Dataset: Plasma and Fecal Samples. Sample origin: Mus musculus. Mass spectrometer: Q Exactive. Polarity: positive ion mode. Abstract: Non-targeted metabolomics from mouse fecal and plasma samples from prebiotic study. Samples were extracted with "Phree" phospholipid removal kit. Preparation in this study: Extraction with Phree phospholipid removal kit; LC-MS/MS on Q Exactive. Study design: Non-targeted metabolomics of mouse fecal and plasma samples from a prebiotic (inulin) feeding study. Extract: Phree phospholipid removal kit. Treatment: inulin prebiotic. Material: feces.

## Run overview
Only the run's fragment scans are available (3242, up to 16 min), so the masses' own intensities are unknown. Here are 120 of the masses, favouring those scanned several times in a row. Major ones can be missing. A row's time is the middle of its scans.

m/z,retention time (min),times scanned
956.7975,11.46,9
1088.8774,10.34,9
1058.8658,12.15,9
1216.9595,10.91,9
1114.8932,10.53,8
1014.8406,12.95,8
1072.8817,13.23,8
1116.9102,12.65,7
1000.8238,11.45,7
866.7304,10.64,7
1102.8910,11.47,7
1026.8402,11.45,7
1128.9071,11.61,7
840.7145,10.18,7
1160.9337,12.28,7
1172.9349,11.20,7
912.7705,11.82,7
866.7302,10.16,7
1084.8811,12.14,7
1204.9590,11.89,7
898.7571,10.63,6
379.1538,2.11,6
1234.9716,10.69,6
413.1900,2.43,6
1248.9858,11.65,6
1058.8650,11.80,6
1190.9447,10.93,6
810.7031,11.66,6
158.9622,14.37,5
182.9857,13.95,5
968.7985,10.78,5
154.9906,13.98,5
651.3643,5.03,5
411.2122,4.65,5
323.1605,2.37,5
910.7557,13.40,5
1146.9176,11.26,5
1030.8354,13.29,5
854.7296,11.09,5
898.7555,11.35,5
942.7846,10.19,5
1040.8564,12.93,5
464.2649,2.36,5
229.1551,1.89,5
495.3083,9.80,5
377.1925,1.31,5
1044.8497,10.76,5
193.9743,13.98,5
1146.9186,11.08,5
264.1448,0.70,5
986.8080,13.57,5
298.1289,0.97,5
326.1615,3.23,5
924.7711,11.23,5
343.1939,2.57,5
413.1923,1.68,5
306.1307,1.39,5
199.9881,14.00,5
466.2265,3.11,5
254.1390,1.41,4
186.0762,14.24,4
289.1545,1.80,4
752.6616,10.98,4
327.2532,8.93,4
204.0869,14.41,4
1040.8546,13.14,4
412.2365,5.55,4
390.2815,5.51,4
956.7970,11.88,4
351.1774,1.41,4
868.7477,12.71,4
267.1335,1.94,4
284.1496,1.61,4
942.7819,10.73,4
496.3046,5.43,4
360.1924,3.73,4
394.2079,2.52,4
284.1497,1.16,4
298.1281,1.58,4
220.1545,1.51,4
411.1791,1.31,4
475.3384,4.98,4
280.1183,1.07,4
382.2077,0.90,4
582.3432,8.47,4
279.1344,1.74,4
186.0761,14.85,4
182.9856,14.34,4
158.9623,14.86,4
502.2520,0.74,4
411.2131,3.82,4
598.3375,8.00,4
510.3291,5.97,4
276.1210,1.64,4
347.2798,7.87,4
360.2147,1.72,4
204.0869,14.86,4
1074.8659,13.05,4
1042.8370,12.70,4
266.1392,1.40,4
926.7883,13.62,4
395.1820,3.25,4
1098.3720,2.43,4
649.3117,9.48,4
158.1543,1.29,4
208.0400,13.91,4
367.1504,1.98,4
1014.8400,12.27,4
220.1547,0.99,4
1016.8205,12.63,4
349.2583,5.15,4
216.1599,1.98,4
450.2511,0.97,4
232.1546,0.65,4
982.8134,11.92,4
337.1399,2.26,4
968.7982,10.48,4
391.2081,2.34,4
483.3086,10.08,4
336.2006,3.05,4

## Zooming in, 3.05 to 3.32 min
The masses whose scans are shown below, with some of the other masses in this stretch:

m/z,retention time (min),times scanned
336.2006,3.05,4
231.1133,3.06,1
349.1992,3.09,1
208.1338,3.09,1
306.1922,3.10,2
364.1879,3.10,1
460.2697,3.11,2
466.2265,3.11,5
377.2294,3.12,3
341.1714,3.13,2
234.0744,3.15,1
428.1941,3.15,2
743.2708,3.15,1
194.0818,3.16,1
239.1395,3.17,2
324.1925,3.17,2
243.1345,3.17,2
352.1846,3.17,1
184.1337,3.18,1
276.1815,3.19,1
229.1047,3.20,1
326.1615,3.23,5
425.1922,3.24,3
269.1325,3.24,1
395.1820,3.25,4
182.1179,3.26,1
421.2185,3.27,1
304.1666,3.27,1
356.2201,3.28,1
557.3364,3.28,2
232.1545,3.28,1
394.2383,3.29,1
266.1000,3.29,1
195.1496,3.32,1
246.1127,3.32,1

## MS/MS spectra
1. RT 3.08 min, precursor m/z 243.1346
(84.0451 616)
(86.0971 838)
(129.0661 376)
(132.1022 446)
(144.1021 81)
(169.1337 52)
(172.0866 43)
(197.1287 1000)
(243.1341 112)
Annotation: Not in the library, but it fragments like Pyroglutamylvaline (CC(C)C(NC(=O)C1CCC(=O)N1)C(=O)O) offset by +14.0157 = +CH2. (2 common, 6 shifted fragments) So [M+H]+ of C11H18N2O4. Suggests one more CH2 (methylated form or homolog). The formula is firmer than the structure.
Peak assignments:
- 243.1341: precursor
- 197.1287: C10H17N2O2+ loss of CH2O2
- 169.1337: C9H17N2O+ loss of C2H2O3
- 132.1022: C6H14NO2+
- 129.0661: C5H9N2O2+
- 86.0971: C5H12N+
- 84.0451: C4H6NO+

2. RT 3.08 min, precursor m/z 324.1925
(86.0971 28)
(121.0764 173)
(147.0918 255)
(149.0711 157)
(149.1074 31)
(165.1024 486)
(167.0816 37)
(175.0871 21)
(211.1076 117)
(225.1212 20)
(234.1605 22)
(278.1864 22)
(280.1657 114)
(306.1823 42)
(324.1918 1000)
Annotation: Likely formula C16H25N3O4 ([M+H]+, ion C16H26N3O4+). Class: Carboxylic acids and derivatives.
Peak assignments:
- 324.1918: precursor
- 306.1823: C16H24N3O3+ loss of H2O
- 280.1657: C14H22N3O3+ loss of C2H4O
- 278.1864: C15H24N3O2+ loss of CH2O2
- 234.1605: C13H20N3O+ loss of C3H6O3
- 211.1076: C10H15N2O3+
- 175.0871: C10H11N2O+
- 167.0816: C8H11N2O2+
- 165.1024: C9H13N2O+
- 149.1074: C9H13N2+
- 149.0711: C8H9N2O+
- 147.0918: C9H11N2+
- 121.0764: C7H9N2+
- 86.0971: C5H12N+

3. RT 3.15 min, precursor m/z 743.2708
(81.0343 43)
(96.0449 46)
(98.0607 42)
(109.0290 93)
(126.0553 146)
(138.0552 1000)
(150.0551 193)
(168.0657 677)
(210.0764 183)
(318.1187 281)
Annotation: Ion formula probably C29H47N2O20+. Class: Organooxygen compounds.
Peak assignments:
- 318.1187: C13H20NO8+
- 210.0764: C10H12NO4+
- 168.0657: C8H10NO3+
- 150.0551: C8H8NO2+
- 138.0552: C7H8NO2+
- 126.0553: C6H8NO2+
- 109.0290: C6H5O2+
- 98.0607: C5H8NO+
- 96.0449: C5H6NO+
- 81.0343: C5H5O+

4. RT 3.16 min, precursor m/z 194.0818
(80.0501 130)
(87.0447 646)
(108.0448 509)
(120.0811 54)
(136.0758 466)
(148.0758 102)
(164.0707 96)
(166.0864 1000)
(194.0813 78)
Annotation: Composition C10H12NO3+; not identified further.
Peak assignments:
- 194.0813: precursor
- 166.0864: C9H12NO2+ loss of CO
- 164.0707: C9H10NO2+ loss of CH2O
- 148.0758: C9H10NO+ loss of CH2O2
- 136.0758: C8H10NO+ loss of C2H2O2
- 120.0811: C8H10N+ loss of C2H2O3
- 108.0448: C6H6NO+ loss of C4H6O2
- 87.0447: C4H7O2+
- 80.0501: C5H6N+

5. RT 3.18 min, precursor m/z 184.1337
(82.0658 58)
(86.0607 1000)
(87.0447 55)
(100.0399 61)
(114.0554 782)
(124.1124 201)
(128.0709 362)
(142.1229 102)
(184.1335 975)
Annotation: Composition C10H18NO2+; not identified further.
Peak assignments:
- 184.1335: precursor
- 142.1229: C8H16NO+ loss of C2H2O
- 128.0709: C6H10NO2+ loss of C4H8
- 124.1124: C8H14N+ loss of C2H4O2
- 114.0554: C5H8NO2+ loss of C5H10
- 100.0399: C4H6NO2+ loss of C6H12
- 87.0447: C4H7O2+ loss of C6H11N
- 86.0607: C4H8NO+ loss of C6H10O
- 82.0658: C5H8N+

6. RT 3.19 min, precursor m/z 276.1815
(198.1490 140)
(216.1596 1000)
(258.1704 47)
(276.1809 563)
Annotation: Likely formula C13H25NO5 ([M+H]+, ion C13H26NO5+).
Peak assignments:
- 276.1809: precursor
- 258.1704: C13H24NO4+ loss of H2O
- 216.1596: C11H22NO3+ loss of C2H4O2
- 198.1490: C11H20NO2+ loss of C2H6O3

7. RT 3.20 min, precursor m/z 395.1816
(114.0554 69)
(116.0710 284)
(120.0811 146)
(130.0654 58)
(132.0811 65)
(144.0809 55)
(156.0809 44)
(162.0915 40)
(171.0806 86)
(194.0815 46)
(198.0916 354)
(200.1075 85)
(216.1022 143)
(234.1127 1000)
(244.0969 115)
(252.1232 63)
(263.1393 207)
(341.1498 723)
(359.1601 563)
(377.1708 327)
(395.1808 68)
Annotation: Likely formula C19H26N2O7 ([M+H]+, ion C19H27N2O7+). Class: Carboxylic acids and derivatives.
Peak assignments:
- 395.1808: precursor
- 377.1708: C19H25N2O6+ loss of H2O
- 359.1601: C19H23N2O5+ loss of 2 H2O
- 341.1498: C19H21N2O4+ loss of 3 H2O
- 263.1393: C14H19N2O3+
- 252.1232: C13H18NO4+
- 244.0969: C14H14NO3+
- 234.1127: C13H16NO3+
- 216.1022: C13H14NO2+
- 200.1075: C13H14NO+
- 198.0916: C13H12NO+
- 194.0815: C10H12NO3+
- 171.0806: C12H11O+
- 162.0915: C10H12NO+
- 156.0809: C11H10N+
- 144.0809: C10H10N+
- 132.0811: C9H10N+
- 130.0654: C9H8N+
- 120.0811: C8H10N+
- 116.0710: C5H10NO2+
- 114.0554: C5H8NO2+

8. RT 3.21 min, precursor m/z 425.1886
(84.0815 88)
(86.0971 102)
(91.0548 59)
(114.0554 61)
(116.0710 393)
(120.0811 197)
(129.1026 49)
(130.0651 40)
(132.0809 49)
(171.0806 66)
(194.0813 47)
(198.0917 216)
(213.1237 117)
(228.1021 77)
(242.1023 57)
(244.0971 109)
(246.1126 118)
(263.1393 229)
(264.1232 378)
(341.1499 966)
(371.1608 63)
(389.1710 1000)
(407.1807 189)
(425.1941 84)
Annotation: By mass alone: 120.0811 C8H10N+, 116.0710 C5H10NO2+, 114.0554 C5H8NO2+, 91.0548 C7H7+, 86.0971 C5H12N+, 84.0815 C5H10N+.

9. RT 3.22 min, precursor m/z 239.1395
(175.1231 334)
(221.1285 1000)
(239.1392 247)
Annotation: Likely formula C12H18N2O3 ([M+H]+, ion C12H19N2O3+).
Peak assignments:
- 239.1392: precursor
- 221.1285: C12H17N2O2+ loss of H2O
- 175.1231: C11H15N2+ loss of CH2O2 + H2O

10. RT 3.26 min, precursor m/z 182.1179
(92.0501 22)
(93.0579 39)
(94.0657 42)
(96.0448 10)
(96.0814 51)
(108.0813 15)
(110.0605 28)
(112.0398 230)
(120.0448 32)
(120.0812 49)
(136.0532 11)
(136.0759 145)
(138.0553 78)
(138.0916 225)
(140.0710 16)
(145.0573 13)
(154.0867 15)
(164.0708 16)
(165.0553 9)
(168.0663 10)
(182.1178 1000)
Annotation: Composition C10H16NO2+; not identified further.
Peak assignments:
- 182.1178: precursor
- 154.0867: C8H12NO2+ loss of C2H4
- 140.0710: C7H10NO2+ loss of C3H6
- 138.0916: C8H12NO+ loss of C2H4O
- 138.0553: C7H8NO2+ loss of C3H8
- 136.0759: C8H10NO+ loss of C2H6O
- 120.0812: C8H10N+ loss of C2H6O2
- 120.0448: C7H6NO+
- 112.0398: C5H6NO2+ loss of C5H10
- 110.0605: C6H8NO+ loss of C4H8O
- 108.0813: C7H10N+ loss of C3H6O2
- 96.0814: C6H10N+ loss of C4H6O2
- 96.0448: C5H6NO+ loss of C5H10O
- 94.0657: C6H8N+ loss of C4H8O2
- 93.0579: C6H7N+•
- 92.0501: C6H6N+ loss of C4H10O2

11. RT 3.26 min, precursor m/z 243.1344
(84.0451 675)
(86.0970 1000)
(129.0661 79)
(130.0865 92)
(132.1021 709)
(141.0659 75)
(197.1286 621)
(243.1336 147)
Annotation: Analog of Pyroglutamylvaline (CC(C)C(NC(=O)C1CCC(=O)N1)C(=O)O); mass difference +14.0157, +CH2. 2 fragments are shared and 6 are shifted. That gives C11H18N2O4 ([M+H]+). Reads as one more CH2 (methylated form or homolog). The formula is firmer than the structure.
Peak assignments:
- 243.1336: precursor
- 197.1286: C10H17N2O2+ loss of CH2O2
- 132.1021: C6H14NO2+
- 130.0865: C6H12NO2+
- 129.0661: C5H9N2O2+
- 86.0970: C5H12N+
- 84.0451: C4H6NO+

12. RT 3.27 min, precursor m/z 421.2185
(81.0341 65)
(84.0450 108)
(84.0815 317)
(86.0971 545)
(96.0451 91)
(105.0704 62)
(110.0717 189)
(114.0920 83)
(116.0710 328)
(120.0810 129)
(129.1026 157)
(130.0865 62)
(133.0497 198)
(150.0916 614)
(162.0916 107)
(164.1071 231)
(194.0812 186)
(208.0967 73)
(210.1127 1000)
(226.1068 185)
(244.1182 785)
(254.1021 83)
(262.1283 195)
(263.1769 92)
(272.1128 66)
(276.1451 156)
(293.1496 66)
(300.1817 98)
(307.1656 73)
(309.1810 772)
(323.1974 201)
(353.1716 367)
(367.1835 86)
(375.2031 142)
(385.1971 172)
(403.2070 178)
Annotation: Likely formula C18H32N2O9 ([M+H]+, ion C18H33N2O9+).
Peak assignments:
- 403.2070: C18H31N2O8+ loss of H2O
- 385.1971: C18H29N2O7+ loss of 2 H2O
- 353.1716: C17H25N2O6+
- 323.1974: C17H27N2O4+
- 309.1810: C16H25N2O4+
- 307.1656: C16H23N2O4+
- 300.1817: C15H26NO5+
- 293.1496: C15H21N2O4+
- 276.1451: C12H22NO6+
- 272.1128: C12H18NO6+
- 263.1769: C15H23N2O2+
- 262.1283: C11H20NO6+
- 244.1182: C11H18NO5+
- 210.1127: C11H16NO3+
- 208.0967: C11H14NO3+
- 194.0812: C10H12NO3+
- 164.1071: C10H14NO+
- 162.0916: C10H12NO+
- 150.0916: C9H12NO+
- 133.0497: C5H9O4+
- 130.0865: C6H12NO2+
- 129.1026: C6H13N2O+
- 120.0810: C8H10N+
- 116.0710: C5H10NO2+
- 114.0920: C6H12NO+
- 105.0704: C8H9+
- 96.0451: C5H6NO+
- 86.0971: C5H12N+
- 84.0815: C5H10N+
- 84.0450: C4H6NO+
- 81.0341: C5H5O+

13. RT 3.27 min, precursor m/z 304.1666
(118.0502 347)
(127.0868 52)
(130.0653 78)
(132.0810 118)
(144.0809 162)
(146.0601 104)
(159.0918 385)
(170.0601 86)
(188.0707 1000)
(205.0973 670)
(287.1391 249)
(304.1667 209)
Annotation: Composition C16H22N3O3+; not identified further. Class: Carboxylic acids and derivatives.
Peak assignments:
- 304.1667: precursor
- 287.1391: C16H19N2O3+ loss of NH3
- 205.0973: C11H13N2O2+ loss of C5H9NO
- 188.0707: C11H10NO2+
- 170.0601: C11H8NO+
- 159.0918: C10H11N2+
- 146.0601: C9H8NO+
- 144.0809: C10H10N+
- 132.0810: C9H10N+
- 130.0653: C9H8N+
- 127.0868: C6H11N2O+
- 118.0502: C4H8NO3+

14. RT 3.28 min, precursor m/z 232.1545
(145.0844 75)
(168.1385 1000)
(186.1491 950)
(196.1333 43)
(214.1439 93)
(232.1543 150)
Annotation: Composition C11H22NO4+; not identified further. Class: Carboxylic acids and derivatives.
Peak assignments:
- 232.1543: precursor
- 214.1439: C11H20NO3+ loss of H2O
- 196.1333: C11H18NO2+ loss of 2 H2O
- 186.1491: C10H20NO2+ loss of CH2O2
- 168.1385: C10H18NO+ loss of CH2O2 + H2O

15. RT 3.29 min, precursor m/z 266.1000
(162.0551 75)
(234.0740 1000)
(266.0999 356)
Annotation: Ion formula probably C11H17NNaO5+.
Peak assignments:
- 266.0999: precursor
- 234.0740: C10H13NNaO4+ loss of CH4O
- 162.0551: C9H8NO2+

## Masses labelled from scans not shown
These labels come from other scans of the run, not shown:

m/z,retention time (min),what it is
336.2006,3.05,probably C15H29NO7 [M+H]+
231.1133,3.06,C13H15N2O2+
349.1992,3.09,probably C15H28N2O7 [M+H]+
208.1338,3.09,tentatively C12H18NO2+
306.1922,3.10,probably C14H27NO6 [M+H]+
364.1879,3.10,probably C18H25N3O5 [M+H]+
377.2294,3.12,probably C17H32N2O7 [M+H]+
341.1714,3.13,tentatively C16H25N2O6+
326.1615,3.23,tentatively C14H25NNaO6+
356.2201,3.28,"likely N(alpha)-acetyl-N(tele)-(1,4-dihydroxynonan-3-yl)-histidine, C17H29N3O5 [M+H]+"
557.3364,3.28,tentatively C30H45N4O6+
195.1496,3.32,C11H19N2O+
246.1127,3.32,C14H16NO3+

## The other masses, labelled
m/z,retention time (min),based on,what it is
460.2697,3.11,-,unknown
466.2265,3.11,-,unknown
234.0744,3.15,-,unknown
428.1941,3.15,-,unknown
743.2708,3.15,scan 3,tentatively C29H47N2O20+
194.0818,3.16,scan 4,C10H12NO3+
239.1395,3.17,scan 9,probably C12H18N2O3 [M+H]+
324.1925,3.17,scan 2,probably C16H25N3O4 [M+H]+
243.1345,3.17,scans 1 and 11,probably C11H18N2O4 [M+H]+
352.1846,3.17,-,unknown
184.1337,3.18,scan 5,C10H18NO2+
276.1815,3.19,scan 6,probably C13H25NO5 [M+H]+
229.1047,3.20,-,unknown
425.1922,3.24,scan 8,unknown
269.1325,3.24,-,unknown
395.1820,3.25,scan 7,probably C19H26N2O7 [M+H]+
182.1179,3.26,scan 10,C10H16NO2+
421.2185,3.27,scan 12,probably C18H32N2O9 [M+H]+
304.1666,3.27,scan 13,C16H22N3O3+
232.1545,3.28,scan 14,C11H22NO4+
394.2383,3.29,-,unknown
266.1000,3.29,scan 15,tentatively C11H17NNaO5+